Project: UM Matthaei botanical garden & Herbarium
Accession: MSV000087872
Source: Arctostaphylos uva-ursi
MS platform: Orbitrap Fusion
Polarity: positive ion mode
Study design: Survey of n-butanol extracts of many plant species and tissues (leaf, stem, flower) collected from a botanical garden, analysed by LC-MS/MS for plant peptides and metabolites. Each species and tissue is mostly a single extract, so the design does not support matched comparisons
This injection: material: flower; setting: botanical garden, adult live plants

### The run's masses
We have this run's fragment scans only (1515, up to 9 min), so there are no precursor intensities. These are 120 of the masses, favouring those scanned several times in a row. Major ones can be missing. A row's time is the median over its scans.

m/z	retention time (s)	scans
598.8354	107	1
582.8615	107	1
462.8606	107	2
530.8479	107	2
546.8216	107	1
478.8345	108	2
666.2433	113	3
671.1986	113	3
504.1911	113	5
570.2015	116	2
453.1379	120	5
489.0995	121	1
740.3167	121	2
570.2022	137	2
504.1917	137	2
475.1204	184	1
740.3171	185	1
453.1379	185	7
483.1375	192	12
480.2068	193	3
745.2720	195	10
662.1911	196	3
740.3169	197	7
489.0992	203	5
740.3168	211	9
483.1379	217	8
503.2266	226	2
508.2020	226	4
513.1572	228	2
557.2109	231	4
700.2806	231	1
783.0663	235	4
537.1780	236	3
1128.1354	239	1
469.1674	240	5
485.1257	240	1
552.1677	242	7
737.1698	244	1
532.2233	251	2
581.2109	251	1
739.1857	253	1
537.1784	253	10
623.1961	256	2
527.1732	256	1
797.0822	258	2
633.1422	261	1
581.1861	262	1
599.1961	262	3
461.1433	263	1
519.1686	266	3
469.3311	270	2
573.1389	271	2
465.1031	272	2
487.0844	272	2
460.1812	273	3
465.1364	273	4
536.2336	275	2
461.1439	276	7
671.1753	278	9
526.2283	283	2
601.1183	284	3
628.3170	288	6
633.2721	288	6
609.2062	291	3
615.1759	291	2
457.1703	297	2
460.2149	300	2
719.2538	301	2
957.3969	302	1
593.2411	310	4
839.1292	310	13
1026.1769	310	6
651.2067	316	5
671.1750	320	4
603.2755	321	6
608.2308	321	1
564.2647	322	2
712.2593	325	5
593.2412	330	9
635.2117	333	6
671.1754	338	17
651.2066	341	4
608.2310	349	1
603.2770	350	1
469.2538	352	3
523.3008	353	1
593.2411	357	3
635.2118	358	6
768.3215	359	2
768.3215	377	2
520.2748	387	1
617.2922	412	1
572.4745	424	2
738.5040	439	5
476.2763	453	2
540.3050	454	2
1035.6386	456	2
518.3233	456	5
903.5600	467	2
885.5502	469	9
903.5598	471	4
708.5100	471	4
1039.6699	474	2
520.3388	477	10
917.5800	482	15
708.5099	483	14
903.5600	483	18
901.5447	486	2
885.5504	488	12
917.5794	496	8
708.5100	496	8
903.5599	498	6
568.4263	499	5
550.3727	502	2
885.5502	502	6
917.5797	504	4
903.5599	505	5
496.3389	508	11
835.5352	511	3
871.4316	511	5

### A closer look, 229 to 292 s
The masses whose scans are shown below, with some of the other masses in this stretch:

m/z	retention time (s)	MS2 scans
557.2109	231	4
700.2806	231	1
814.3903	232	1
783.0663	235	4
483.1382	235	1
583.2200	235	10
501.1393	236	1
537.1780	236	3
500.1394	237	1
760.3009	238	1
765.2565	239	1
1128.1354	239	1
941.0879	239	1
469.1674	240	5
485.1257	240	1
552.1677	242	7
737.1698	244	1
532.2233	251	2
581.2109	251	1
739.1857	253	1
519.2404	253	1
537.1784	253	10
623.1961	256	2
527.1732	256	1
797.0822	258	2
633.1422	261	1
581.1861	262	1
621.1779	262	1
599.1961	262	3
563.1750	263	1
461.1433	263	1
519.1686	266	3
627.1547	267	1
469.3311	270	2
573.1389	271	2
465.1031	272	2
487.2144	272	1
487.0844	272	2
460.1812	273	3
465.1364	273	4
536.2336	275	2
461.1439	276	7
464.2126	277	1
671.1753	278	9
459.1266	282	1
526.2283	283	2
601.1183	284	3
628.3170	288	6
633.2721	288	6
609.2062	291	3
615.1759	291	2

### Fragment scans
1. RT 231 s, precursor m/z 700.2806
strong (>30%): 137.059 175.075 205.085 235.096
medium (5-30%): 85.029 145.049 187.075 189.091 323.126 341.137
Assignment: Tentatively COc1cc(C2Oc3c(OC)cc(C=CCOC4OC(CO)C(O)C(O)C4O)cc3C2CO)ccc1OC1OC(CO)C(O)C(O)C1O or a related isomer (C32H42O16, [M+NH4]+). Class: 2-arylbenzofuran flavonoids. A better scan would help confirm this.
Peak formulas, by exact mass:
85.029 C4H5O2+
137.059 C8H9O2+
145.049 C6H9O4+
175.075 C11H11O2+
187.075 C12H11O2+
189.091 C12H13O2+
235.096 C13H15O4+

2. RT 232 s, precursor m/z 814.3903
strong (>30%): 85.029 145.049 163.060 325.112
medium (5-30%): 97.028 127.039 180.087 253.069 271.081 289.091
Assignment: Small ions: 127.039 C6H7O3+, 97.028 C5H5O2+, 85.029 C4H5O2+.

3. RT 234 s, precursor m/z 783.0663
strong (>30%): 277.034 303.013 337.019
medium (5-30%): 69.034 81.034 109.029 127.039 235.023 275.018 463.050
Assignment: Likely formula C34H22O22 ([M+H]+, ion C34H23O22+). Class: Tannins.
Peak formulas, by exact mass:
69.034 C4H5O+
81.034 C5H5O+
109.029 C6H5O2+
127.039 C6H7O3+
235.023 C11H7O6+
275.018 C13H7O7+
277.034 C13H9O7+
337.019 C14H9O10+
463.050 C20H15O13+

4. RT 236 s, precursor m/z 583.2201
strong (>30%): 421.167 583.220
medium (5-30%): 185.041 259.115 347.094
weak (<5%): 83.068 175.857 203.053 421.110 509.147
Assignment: Likely formula C22H40O16 ([M+Na]+, ion C22H40NaO16+). Class: Organooxygen compounds.
Peak formulas, by exact mass:
185.041 C6H10NaO5+
259.115 C10H20NaO6+
347.094 C12H20NaO10+
421.167 C16H30NaO11+
509.147 C18H30NaO15+
583.220 C22H40NaO16+ (precursor)
Chance of each structure for C22H40O16 [M+Na]+:
CCCCOC1OC(CO)C(O)C(O)C1OC1OC(CO)C(O)C(O)C1OC1OC(CO)C(O)C(O)C1O (in silico), p=7%
CCCCOC1OC(CO)C(OC2OC(CO)C(OC3OC(CO)C(O)C(O)C3O)C(O)C2O)C(O)C1O, p=4%
none of these, p=89%

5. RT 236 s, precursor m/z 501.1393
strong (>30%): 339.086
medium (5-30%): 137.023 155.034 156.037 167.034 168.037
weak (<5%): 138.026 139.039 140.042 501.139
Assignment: Neutral losses: C6H10O5 to 339.086. Ranked ion formulas (unconfirmed): C22H27N2NaO8P+ 0.11.

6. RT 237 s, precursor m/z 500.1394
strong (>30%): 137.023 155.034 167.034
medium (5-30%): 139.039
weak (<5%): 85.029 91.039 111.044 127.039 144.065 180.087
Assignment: Likely formula C21H22O13 ([M+NH4]+, ion C21H26NO13+).
Peak formulas, by exact mass:
111.044 C6H7O2+
137.023 C7H5O3+
139.039 C7H7O3+
155.034 C7H7O4+
167.034 C8H7O4+
Chance of each structure for C21H22O13 [M+NH4]+:
O=C(O)Cc1c(O)cc(OC2OC(CO)C(O)C(O)C2O)cc1OC(=O)c1ccc(O)c(O)c1, p=15%
O=C(O)Cc1c(O)cc(O)cc1OC1OC(COC(=O)c2ccc(O)c(O)c2)C(O)C(O)C1O (in silico), p=4%
none of these, p=81%

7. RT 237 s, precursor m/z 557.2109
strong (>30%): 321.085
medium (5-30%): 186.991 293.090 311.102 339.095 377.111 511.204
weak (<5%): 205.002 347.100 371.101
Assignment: Tentative composition C28H33N2O10+. A better scan would help confirm this.
Peak formulas, by exact mass:
311.102 C17H15N2O4+
321.085 C15H15NO7+•
339.095 C15H17NO8+•

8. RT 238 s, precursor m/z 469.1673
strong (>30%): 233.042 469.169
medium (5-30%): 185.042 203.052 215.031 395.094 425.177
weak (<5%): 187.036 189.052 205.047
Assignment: Likely formula C20H30O11 ([M+Na]+, ion C20H30NaO11+). Class: Prenol lipids.
Peak formulas, by exact mass:
185.042 C6H10NaO5+
203.052 C6H12NaO6+
215.031 C10H8NaO4+
233.042 C10H10NaO5+
395.094 C16H20NaO10+
425.177 C19H30NaO9+
469.169 C20H30NaO11+ (precursor)
Chance of each structure for C20H30O11 [M+Na]+:
CCCCOC1C=C(CO)C2C(OC3OC(CO)C(O)C(O)C3O)OC=C(C(=O)O)C12, p=16%
none of these, p=84%

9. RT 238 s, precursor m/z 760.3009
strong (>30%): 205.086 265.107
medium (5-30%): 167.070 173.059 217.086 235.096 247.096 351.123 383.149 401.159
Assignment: Neutral formula C34H46O18 ([M+NH4]+); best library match Eleutheroside E, SMILES COc1cc(C2OCC3C(c4cc(OC)c(OC5OC(CO)C(O)C(O)C5O)c(OC)c4)OCC23)cc(OC)c1OC1OC(CO)C(O)C(O)C1O. A positional isomer or stereoisomer could give the same spectrum.
Peak formulas, by exact mass:
167.070 C9H11O3+
173.059 C11H9O2+
205.086 C12H13O3+
217.086 C13H13O3+
235.096 C13H15O4+
247.096 C14H15O4+
265.107 C14H17O5+
351.123 C21H19O5+
383.149 C22H23O6+
401.159 C22H25O7+

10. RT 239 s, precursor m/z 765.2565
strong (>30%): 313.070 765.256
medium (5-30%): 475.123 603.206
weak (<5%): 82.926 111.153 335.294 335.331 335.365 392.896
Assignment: Comes out with scan 9, and the two masses fit one molecule, C34H46O18, as [M+NH4]+ there and [M+Na]+ here. That would make the ion C34H46NaO18+.
Peak formulas, by exact mass:
603.206 C28H36NaO13+
765.256 C34H46NaO18+ (precursor)

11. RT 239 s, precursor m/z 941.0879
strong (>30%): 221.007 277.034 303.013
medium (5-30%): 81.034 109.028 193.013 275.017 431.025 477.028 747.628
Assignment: Tentative composition C40H29O27+. Class: Tannins.
Peak formulas, by exact mass:
81.034 C5H5O+
109.028 C6H5O2+
193.013 C9H5O5+
277.034 C13H9O7+
431.025 C19H11O12+
477.028 C20H13O14+

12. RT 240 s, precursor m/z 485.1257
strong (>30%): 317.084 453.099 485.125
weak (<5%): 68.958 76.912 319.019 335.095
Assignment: Likely formula C19H26O13 ([M+Na]+, ion C19H26NaO13+).
Peak formulas, by exact mass:
317.084 C11H18NaO9+
335.095 C11H20NaO10+
453.099 C18H22NaO12+
485.125 C19H26NaO13+ (precursor)

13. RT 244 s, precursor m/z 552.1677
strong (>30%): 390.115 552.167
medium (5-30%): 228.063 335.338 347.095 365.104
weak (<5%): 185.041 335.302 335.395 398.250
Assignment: Likely formula C23H31NO13 ([M+Na]+, ion C23H31NNaO13+).
Peak formulas, by exact mass:
228.063 C11H11NNaO3+
347.095 C12H20NaO10+
390.115 C17H21NNaO8+
552.167 C23H31NNaO13+ (precursor)

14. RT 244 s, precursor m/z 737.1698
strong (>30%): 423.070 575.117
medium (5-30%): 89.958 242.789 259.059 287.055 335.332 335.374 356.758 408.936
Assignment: Likely formula C36H32O17 ([M+H]+, ion C36H33O17+). A better scan would help confirm this.
Peak formulas, by exact mass:
259.059 C14H11O5+
287.055 C15H11O6+
423.070 C22H15O9+
575.117 C30H23O12+

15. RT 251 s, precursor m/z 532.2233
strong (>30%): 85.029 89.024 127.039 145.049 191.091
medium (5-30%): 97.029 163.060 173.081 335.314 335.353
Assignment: Likely formula C20H34O15 ([M+NH4]+, ion C20H38NO15+).
Peak formulas, by exact mass:
85.029 C4H5O2+
89.024 C3H5O3+
97.029 C5H5O2+
127.039 C6H7O3+
145.049 C6H9O4+
163.060 C6H11O5+
173.081 C8H13O4+
191.091 C8H15O5+

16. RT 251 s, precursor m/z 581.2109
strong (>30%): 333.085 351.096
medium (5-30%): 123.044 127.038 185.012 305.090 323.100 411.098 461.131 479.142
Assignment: Ranked ion formulas (unconfirmed): C28H34N2NaO10+ 0.19.

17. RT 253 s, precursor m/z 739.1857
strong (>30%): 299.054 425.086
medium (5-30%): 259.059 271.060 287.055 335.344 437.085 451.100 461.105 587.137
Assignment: Tentatively OCC1OC(OC2C3c4c(O)cc(O)cc4OC2(c2ccc(O)c(O)c2)Oc2cc(O)c4c(c23)OC(c2ccc(O)c(O)c2)C(O)C4)C(O)C(O)C1O or a related isomer (C36H34O17, [M+H]+).
Peak formulas, by exact mass:
259.059 C14H11O5+
271.060 C15H11O5+
287.055 C15H11O6+
299.054 C16H11O6+
425.086 C22H17O9+
437.085 C23H17O9+
587.137 C35H23O9+
Chance of each structure for C36H34O17 [M+H]+:
OCC1OC(OC2C3c4c(O)cc(O)cc4OC2(c2ccc(O)c(O)c2)Oc2cc(O)c4c(c23)OC(c2ccc(O)c(O)c2)C(O)C4)C(O)C(O)C1O, p=13%
OCC1OC(Oc2cc(O)c3c(c2)OC2(c4ccc(O)c(O)c4)Oc4cc(O)c5c(c4C3C2O)OC(c2ccc(O)c(O)c2)C(O)C5)C(O)C(O)C1O (in silico), p=4%
none of these, p=83%

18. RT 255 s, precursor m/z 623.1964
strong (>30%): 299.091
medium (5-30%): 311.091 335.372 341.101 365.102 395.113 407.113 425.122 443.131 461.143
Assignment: Likely formula C29H34O15 ([M+H]+, ion C29H35O15+).
Peak formulas, by exact mass:
299.091 C17H15O5+
311.091 C18H15O5+
341.101 C19H17O6+
365.102 C21H17O6+
395.113 C22H19O7+
425.122 C23H21O8+
461.143 C23H25O10+

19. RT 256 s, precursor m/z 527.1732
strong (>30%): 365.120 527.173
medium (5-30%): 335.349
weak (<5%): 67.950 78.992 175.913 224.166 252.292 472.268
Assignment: Tentative composition C22H32NaO13+.
Peak formulas, by exact mass:
365.120 C16H22NaO8+
527.173 C22H32NaO13+ (precursor)

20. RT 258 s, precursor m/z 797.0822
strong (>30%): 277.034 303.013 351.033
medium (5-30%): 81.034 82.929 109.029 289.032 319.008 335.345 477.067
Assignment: The ion is C35H25O22+. Class: Tannins.
Peak formulas, by exact mass:
81.034 C5H5O+
109.029 C6H5O2+
277.034 C13H9O7+
351.033 C15H11O10+
477.067 C21H17O13+

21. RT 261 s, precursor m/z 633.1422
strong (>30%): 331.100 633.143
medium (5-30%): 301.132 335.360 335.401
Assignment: Likely RUTIN, CC1OC(OCC2OC(Oc3c(-c4ccc(O)c(O)c4)oc4cc(O)cc(O)c4c3=O)C(O)C(O)C2O)C(O)C(O)C1O or a close isomer (C27H30O16, [M+Na]+).

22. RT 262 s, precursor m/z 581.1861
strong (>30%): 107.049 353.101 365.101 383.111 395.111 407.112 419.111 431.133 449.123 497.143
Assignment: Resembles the [M+H-H2O]+ spectrum of 1-[2,4,6-Trihydroxy-3,5-bis(beta-D-glucopyranosyl)phenyl]-3-phenyl-1-propanone (O=C(CCc1ccccc1)c1c(O)c(C2OC(CO)C(O)C(O)C2O)c(O)c(C2OC(CO)C(O)C(O)C2O)c1O, m/z 565.1916); the precursor differs by +O. Ion formula C27H33O14+. Most simply an extra oxygen (hydroxylated or oxidized form), position undetermined. The formula is firmer than the structure.
Peak formulas, by exact mass:
107.049 C7H7O+
353.101 C20H17O6+
383.111 C21H19O7+
419.111 C24H19O7+
431.133 C22H23O9+
449.123 C25H21O8+
497.143 C26H25O10+

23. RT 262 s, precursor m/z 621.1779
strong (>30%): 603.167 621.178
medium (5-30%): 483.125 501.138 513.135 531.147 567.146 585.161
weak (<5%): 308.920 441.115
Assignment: Tentatively Phloretin + C-Hex, C-Hex, O=C(CCc1ccc(O)cc1)c1c(O)c(C2OC(CO)C(O)C(O)C2O)c(O)c(C2OC(CO)C(O)C(O)C2O)c1O (C27H34O15, [M+Na]+). Class: Linear 1,3-diarylpropanoids.
Peak formulas, by exact mass:
441.115 C21H22NaO9+
483.125 C23H24NaO10+
513.135 C24H26NaO11+
531.147 C24H28NaO12+
603.167 C27H32NaO14+
621.178 C27H34NaO15+ (precursor)
Chance of each structure for C27H34O15 [M+Na]+:
Phloretin + C-Hex, C-Hex, O=C(CCc1ccc(O)cc1)c1c(O)c(C2OC(CO)C(O)C(O)C2O)c(O)c(C2OC(CO)C(O)C(O)C2O)c1O, p=50%
O=C(CCc1cc(C2OC(CO)C(O)C(O)C2O)c(O)c(C2OC(CO)C(O)C(O)C2O)c1)c1c(O)cc(O)cc1O, p=8%
O=C(CCc1ccc(O)c(C2OC(CO)C(O)C(O)C2O)c1C1OC(CO)C(O)C(O)C1O)c1c(O)cc(O)cc1O, p=6%
O=C(CCc1cccc(O)c1)c1c(O)c(C2OC(CO)C(O)C(O)C2O)c(O)c(C2OC(CO)C(O)C(O)C2O)c1O (in silico), p=5%
none of these, p=31%

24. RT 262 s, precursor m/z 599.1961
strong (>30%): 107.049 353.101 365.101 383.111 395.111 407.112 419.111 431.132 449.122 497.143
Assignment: Comes out with scan 23, and the two masses fit one molecule, C27H34O15, as [M+Na]+ there and [M+H]+ here. Likely Phloretin + C-Hex, C-Hex, O=C(CCc1ccc(O)cc1)c1c(O)c(C2OC(CO)C(O)C(O)C2O)c(O)c(C2OC(CO)C(O)C(O)C2O)c1O (C27H34O15, [M+H]+). Class: Linear 1,3-diarylpropanoids.
Peak formulas, by exact mass:
107.049 C7H7O+ hydroxybenzyl
419.111 C24H19O7+
431.132 C22H23O9+
449.122 C25H21O8+
497.143 C26H25O10+
Chance of each structure for C27H34O15 [M+H]+:
Phloretin + C-Hex, C-Hex, O=C(CCc1ccc(O)cc1)c1c(O)c(C2OC(CO)C(O)C(O)C2O)c(O)c(C2OC(CO)C(O)C(O)C2O)c1O, p=75%
O=C(CCc1cc(C2OC(CO)C(O)C(O)C2O)c(O)c(C2OC(CO)C(O)C(O)C2O)c1)c1c(O)cc(O)cc1O, p=4%
none of these, p=21%

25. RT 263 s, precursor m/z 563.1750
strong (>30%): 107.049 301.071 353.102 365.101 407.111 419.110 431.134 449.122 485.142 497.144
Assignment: Elutes with scan 24, and the two masses fit one molecule, C27H34O15, as [M+H]+ there and [M+H-2H2O]+ here. The ion is then C27H31O13+.
Peak formulas, by exact mass:
107.049 C7H7O+
301.071 C16H13O6+
353.102 C20H17O6+
365.101 C21H17O6+
431.134 C22H23O9+
449.122 C25H21O8+
497.144 C26H25O10+

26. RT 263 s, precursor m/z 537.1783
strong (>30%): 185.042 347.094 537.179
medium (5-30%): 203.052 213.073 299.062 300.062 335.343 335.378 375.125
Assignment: Appears at about the same time as scan 15, and the two masses fit one molecule, C20H34O15, as [M+NH4]+ there and [M+Na]+ here. The ion is then C20H34NaO15+.
Peak formulas, by exact mass:
185.042 C6H10NaO5+
203.052 C6H12NaO6+
213.073 C8H14NaO5+
299.062 C9H15O11+
347.094 C12H20NaO10+
375.125 C14H24NaO10+
537.179 C20H34NaO15+ (precursor)

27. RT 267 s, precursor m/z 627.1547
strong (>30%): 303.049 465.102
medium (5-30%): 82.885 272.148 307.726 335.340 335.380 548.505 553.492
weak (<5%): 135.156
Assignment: The ion is C27H31O17+.
Peak formulas, by exact mass:
303.049 C15H11O7+
465.102 C21H21O12+
Chance of each structure for C27H30O17 [M+H]+:
q-Gal-glu, O=c1c(OC2OC(CO)C(O)C(O)C2O)c(-c2ccc(O)c(O)c2)oc2cc(OC3OC(CO)C(O)C(O)C3O)cc(O)c12, p=14%
Quercetin 7,4'-diglucoside, O=c1c(O)c(-c2ccc(OC3OC(CO)C(O)C(O)C3O)c(O)c2)oc2cc(OC3OC(CO)C(O)C(O)C3O)cc(O)c12, p=5%
Quercetin-3,4'-O-di-beta-glucoside, O=c1c(OC2OC(CO)C(O)C(O)C2O)c(-c2ccc(OC3OC(CO)C(O)C(O)C3O)c(O)c2)oc2cc(O)cc(O)c12, p=4%
Linocinamarin, O=c1c(OC2OC(CO)C(O)C(O)C2O)c(-c2ccc(O)cc2)oc2c(OC3OC(CO)C(O)C(O)C3O)c(O)cc(O)c12, p=3%
none of these, p=74%

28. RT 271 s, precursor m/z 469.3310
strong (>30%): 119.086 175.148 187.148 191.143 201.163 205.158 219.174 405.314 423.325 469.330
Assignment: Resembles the [M+H]+ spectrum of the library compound (C=C(C)C1CCC2(C(=O)O)CCC3(C)C(CCC4C5(C)CCC(=O)C(C)(C)C5C(O)CC43C)C12, m/z 471.3469); the precursor differs by -H2. Ion C30H45O4+, neutral C30H44O4. The link is tentative.
Peak formulas, by exact mass:
119.086 C9H11+
175.148 C13H19+
187.148 C14H19+
191.143 C13H19O+
201.163 C15H21+
205.158 C14H21O+
219.174 C15H23O+
405.314 C29H41O+
469.330 C30H45O4+ (precursor)

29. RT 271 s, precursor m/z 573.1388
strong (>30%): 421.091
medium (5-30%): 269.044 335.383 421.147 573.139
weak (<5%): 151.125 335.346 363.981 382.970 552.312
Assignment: Tentative composition C31H25O11+.
Peak formulas, by exact mass:
269.044 C15H9O5+
421.091 C23H17O8+
573.139 C31H25O11+ (precursor)

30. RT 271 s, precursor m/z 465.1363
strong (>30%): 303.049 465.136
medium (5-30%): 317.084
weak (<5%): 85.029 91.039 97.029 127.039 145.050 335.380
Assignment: Likely formula C20H26O11 ([M+Na]+, ion C20H26NaO11+). Class: Cinnamic acids and derivatives.
Peak formulas, by exact mass:
303.049 C13H12NaO7+
317.084 C11H18NaO9+
465.136 C20H26NaO11+ (precursor)
Chance of each structure for C20H26O11 [M+Na]+:
O=C(C=Cc1ccccc1)OC1OC(COC2OCC(O)C(O)C2O)C(O)C(O)C1O, p=17%
1-O-E-Cinnamoyl-(6-arabinosylglucose), O=C(C=Cc1ccccc1)OC1OC(COC2OC(CO)C(O)C2O)C(O)C(O)C1O, p=6%
none of these, p=77%

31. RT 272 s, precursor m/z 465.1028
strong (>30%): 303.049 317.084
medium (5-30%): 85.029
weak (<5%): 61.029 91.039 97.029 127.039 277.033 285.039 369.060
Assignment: The ion is C21H21O12+. Class: Flavonoids.
Peak formulas, by exact mass:
85.029 C4H5O2+
91.039 C3H7O3+
303.049 C15H11O7+

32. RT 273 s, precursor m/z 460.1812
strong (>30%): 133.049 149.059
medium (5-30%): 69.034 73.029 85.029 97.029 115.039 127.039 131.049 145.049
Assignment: Appears at about the same time as scan 30, and together they fit one molecule, C20H26O11, as [M+Na]+ there and [M+NH4]+ here. So this ion is probably C20H30NO11+.
Peak formulas, by exact mass:
69.034 C4H5O+
73.029 C3H5O2+
85.029 C4H5O2+
97.029 C5H5O2+
115.039 C5H7O3+
127.039 C6H7O3+
131.049 C9H7O+
133.049 C5H9O4+
145.049 C6H9O4+
149.059 C9H9O2+
Chance of each structure for C20H26O11 [M+NH4]+:
O=C(C=Cc1ccccc1)OC1OC(COC2OCC(O)C(O)C2O)C(O)C(O)C1O, p=49%
1-O-E-Cinnamoyl-(6-arabinosylglucose), O=C(C=Cc1ccccc1)OC1OC(COC2OC(CO)C(O)C2O)C(O)C(O)C1O, p=5%
none of these, p=46%

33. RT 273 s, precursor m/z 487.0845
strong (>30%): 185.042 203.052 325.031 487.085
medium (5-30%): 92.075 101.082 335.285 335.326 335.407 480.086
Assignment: Tentatively Isoquercitroside, O=c1c(OC2OC(C(O)CO)C(O)C2O)c(-c2ccc(O)c(O)c2)oc2cc(O)cc(O)c12 or a related isomer (C21H20O12, [M+Na]+).
Peak formulas, by exact mass:
185.042 C6H10NaO5+
203.052 C6H12NaO6+
325.031 C15H10NaO7+
487.085 C21H20NaO12+ (precursor)
Chance of each structure for C21H20O12 [M+Na]+:
Isoquercitroside, O=c1c(OC2OC(C(O)CO)C(O)C2O)c(-c2ccc(O)c(O)c2)oc2cc(O)cc(O)c12, p=16%
Hyperoside, O=c1c(OC2OC(CO)C(O)C(O)C2O)c(-c2ccc(O)c(O)c2)oc2cc(O)cc(O)c12, p=5%
none of these, p=79%

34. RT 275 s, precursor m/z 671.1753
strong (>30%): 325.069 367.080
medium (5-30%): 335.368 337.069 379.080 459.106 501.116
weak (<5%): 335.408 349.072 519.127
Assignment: Tentative composition C36H31O13+.
Peak formulas, by exact mass:
325.069 C18H13O6+
367.080 C20H15O7+
379.080 C21H15O7+
459.106 C26H19O8+
501.116 C28H21O9+
519.127 C28H23O10+

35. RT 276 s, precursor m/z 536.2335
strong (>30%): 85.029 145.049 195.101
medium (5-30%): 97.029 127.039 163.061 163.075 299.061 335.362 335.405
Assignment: Tentatively C=CCc1cc(OC)c(OC2OC(COC3OC(CO)C(O)C(O)C3O)C(O)C(O)C2O)c(OC)c1 or a related isomer (C23H34O13, [M+NH4]+).
Peak formulas, by exact mass:
85.029 C4H5O2+
97.029 C5H5O2+
127.039 C6H7O3+
145.049 C6H9O4+
163.061 C6H11O5+
163.075 C10H11O2+
195.101 C11H15O3+
299.061 C9H15O11+
Chance of each structure for C23H34O13 [M+NH4]+:
C=CCc1cc(OC)c(OC2OC(COC3OC(CO)C(O)C(O)C3O)C(O)C(O)C2O)c(OC)c1, p=23%
none of these, p=77%

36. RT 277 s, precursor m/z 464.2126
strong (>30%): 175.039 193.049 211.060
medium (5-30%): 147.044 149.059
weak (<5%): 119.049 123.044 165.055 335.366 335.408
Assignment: Likely formula C20H30O11 ([M+NH4]+, ion C20H34NO11+).
Peak formulas, by exact mass:
147.044 C9H7O2+
149.059 C9H9O2+
165.055 C9H9O3+
175.039 C10H7O3+
193.049 C10H9O4+
211.060 C10H11O5+
Chance of each structure for C20H30O11 [M+NH4]+:
CCCCOC1C=C(CO)C2C(OC3OC(CO)C(O)C(O)C3O)OC=C(C(=O)O)C12, p=41%
CCCCOC(=O)C1=COC(OC2OC(CO)C(O)C(O)C2O)C2C1C=CC2(O)CO (in silico), p=5%
none of these, p=54%

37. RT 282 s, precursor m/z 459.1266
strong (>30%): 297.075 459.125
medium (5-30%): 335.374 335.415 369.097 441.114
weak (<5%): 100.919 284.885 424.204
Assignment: Tentatively Phloridzin, O=C(CCc1ccc(O)cc1)c1c(O)cc(O)cc1OC1OC(CO)C(O)C(O)C1O or a related isomer (C21H24O10, [M+Na]+).
Peak formulas, by exact mass:
441.114 C21H22NaO9+
459.125 C21H24NaO10+ (precursor)

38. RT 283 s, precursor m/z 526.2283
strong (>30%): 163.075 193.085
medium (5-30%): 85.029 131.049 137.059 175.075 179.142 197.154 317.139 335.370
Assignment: Likely formula C25H32O11 ([M+NH4]+, ion C25H36NO11+).
Peak formulas, by exact mass:
85.029 C4H5O2+
131.049 C9H7O+
137.059 C8H9O2+
163.075 C10H11O2+
175.075 C11H11O2+
179.142 C12H19O+
193.085 C11H13O3+
197.154 C12H21O2+
317.139 C18H21O5+
Chance of each structure for C25H32O11 [M+NH4]+:
4,7'-Epoxy-3'-methoxy-4',5,9,9'-lignanetetrol 9'-glucoside, COc1cc(C2Oc3c(O)cc(CCCO)cc3C2COC2OC(CO)C(O)C(O)C2O)ccc1O, p=6%
COc1cc(C2Oc3cc(CCCO)ccc3OC2COC2OC(CO)C(O)C(O)C2O)ccc1O (in silico), p=4%
none of these, p=90%

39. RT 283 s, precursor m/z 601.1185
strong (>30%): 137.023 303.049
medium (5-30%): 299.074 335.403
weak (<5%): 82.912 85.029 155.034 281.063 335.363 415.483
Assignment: The ion is C28H25O15+. Class: Flavonoids.
Peak formulas, by exact mass:
137.023 C7H5O3+
303.049 C15H11O7+
Chance of each structure for C28H24O15 [M+H]+:
O=C(OCC1OC(Oc2cc3oc(-c4ccc(O)c(O)c4)cc(=O)c3c(O)c2O)C(O)C(O)C1O)c1ccc(O)c(O)c1, p=22%
none of these, p=78%

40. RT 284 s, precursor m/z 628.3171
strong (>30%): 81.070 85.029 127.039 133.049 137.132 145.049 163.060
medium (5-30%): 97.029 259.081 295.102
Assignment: Likely formula C27H46O15 ([M+NH4]+, ion C27H50NO15+).
Peak formulas, by exact mass:
81.070 C6H9+
85.029 C4H5O2+
97.029 C5H5O2+
127.039 C6H7O3+
133.049 C5H9O4+
137.132 C10H17+
145.049 C6H9O4+
163.060 C6H11O5+
259.081 C11H15O7+
295.102 C11H19O9+

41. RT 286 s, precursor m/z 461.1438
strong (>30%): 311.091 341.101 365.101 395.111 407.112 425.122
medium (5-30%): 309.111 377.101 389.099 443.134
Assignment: Likely formula C23H24O10 ([M+H]+, ion C23H25O10+).
Peak formulas, by exact mass:
311.091 C18H15O5+
341.101 C19H17O6+
365.101 C21H17O6+
377.101 C22H17O6+
395.111 C22H19O7+
407.112 C23H19O7+
425.122 C23H21O8+
443.134 C23H23O9+

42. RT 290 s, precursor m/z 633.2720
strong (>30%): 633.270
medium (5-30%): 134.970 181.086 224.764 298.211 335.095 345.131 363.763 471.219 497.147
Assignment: Appears at about the same time as scan 40, and the two masses fit one molecule, C27H46O15, as [M+NH4]+ there and [M+Na]+ here. So this ion is probably C27H46NaO15+.
Peak formulas, by exact mass:
134.970 C4NaO4+
181.086 C10H13O3+
335.095 C11H20NaO10+
471.219 C21H36NaO10+
497.147 C17H30NaO15+
633.270 C27H46NaO15+ (precursor)

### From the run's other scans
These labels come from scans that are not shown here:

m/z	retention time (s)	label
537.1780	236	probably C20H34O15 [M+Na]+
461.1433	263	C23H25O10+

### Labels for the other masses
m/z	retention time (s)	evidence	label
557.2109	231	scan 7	tentatively C28H33N2O10+
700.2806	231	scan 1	tentatively COc1cc(C2Oc3c(OC)cc(C=CCOC4OC(CO)C(O)C(O)C4O)cc3C2CO)ccc1OC1OC(CO)C(O)C(O)C1O or an isomer, C32H42O16 [M+NH4]+
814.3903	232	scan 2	not assigned
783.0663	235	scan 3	probably C34H22O22 [M+H]+
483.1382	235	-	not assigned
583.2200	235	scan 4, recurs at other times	probably C22H40O16 [M+Na]+ (perhaps background, or a peak's tail)
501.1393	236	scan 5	not assigned
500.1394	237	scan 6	probably C21H22O13 [M+NH4]+
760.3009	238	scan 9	putatively Eleutheroside E or an isomer, C34H46O18 [M+NH4]+
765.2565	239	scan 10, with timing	probably [M+Na]+ of the molecule that gives 760.3009 (putatively Eleutheroside E or an isomer)
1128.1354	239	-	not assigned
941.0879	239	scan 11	tentatively C40H29O27+
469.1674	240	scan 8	probably C20H30O11 [M+Na]+
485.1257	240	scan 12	probably C19H26O13 [M+Na]+
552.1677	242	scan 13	probably C23H31NO13 [M+Na]+
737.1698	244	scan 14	probably C36H32O17 [M+H]+
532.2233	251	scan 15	probably C20H34O15 [M+NH4]+
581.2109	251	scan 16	not assigned
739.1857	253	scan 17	tentatively OCC1OC(OC2C3c4c(O)cc(O)cc4OC2(c2ccc(O)c(O)c2)Oc2cc(O)c4c(c23)OC(c2ccc(O)c(O)c2)C(O)C4)C(O)C(O)C1O or an isomer, C36H34O17 [M+H]+
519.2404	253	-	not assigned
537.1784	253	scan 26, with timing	probably [M+Na]+ of the molecule that gives 532.2233 (C20H34O15)
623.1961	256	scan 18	probably C29H34O15 [M+H]+
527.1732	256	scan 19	tentatively C22H32NaO13+
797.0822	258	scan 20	C35H25O22+
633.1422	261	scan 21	likely RUTIN or an isomer, C27H30O16 [M+Na]+
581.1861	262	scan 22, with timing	probably [M+H-H2O]+ of the molecule that gives 599.1961 (likely Phloretin + C-Hex, C-Hex)
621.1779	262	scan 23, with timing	probably [M+Na]+ of the molecule that gives 599.1961 (likely Phloretin + C-Hex, C-Hex)
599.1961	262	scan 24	likely Phloretin + C-Hex, C-Hex, C27H34O15 [M+H]+
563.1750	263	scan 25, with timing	probably [M+H-2H2O]+ of the molecule that gives 599.1961 (likely Phloretin + C-Hex, C-Hex)
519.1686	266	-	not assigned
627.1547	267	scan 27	C27H31O17+
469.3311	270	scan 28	probably C30H44O4 [M+H]+
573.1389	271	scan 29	tentatively C31H25O11+
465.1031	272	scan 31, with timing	probably [M+H]+ of the molecule that gives 487.0844 (tentatively Isoquercitroside or an isomer)
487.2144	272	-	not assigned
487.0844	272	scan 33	tentatively Isoquercitroside or an isomer, C21H20O12 [M+Na]+
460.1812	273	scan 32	probably C20H26O11 [M+NH4]+
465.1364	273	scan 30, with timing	probably [M+Na]+ of the molecule that gives 460.1812 (C20H26O11)
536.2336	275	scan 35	tentatively C=CCc1cc(OC)c(OC2OC(COC3OC(CO)C(O)C(O)C3O)C(O)C(O)C2O)c(OC)c1 or an isomer, C23H34O13 [M+NH4]+
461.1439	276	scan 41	probably C23H24O10 [M+H]+
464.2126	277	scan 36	probably C20H30O11 [M+NH4]+
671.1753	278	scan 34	tentatively C36H31O13+
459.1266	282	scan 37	tentatively Phloridzin or an isomer, C21H24O10 [M+Na]+
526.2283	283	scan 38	probably C25H32O11 [M+NH4]+
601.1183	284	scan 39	C28H25O15+
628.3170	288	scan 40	probably C27H46O15 [M+NH4]+
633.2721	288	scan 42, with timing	probably [M+Na]+ of the molecule that gives 628.3170 (C27H46O15)
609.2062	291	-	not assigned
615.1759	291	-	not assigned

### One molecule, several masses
- At 238 s, 2 masses probably come from one molecule, putatively Eleutheroside E or an isomer (C34H46O18): 760.3009 [M+NH4]+ and 765.2565 [M+Na]+.
- At 251 s, 2 masses probably come from one molecule, C20H34O15: 532.2233 [M+NH4]+ and 537.1784 [M+Na]+.
- At 262 s, 4 masses probably come from one molecule, likely Phloretin + C-Hex, C-Hex (C27H34O15): 599.1961 [M+H]+, 621.1779 [M+Na]+, 581.1861 [M+H-H2O]+ and 563.1750 [M+H-2H2O]+.
- At 272 s, 2 masses probably come from one molecule, tentatively Isoquercitroside or an isomer (C21H20O12): 487.0844 [M+Na]+ and 465.1031 [M+H]+.
- At 273 s, 2 masses probably come from one molecule, C20H26O11: 460.1812 [M+NH4]+ and 465.1364 [M+Na]+.
- At 288 s, 2 masses probably come from one molecule, C27H46O15: 628.3170 [M+NH4]+ and 633.2721 [M+Na]+.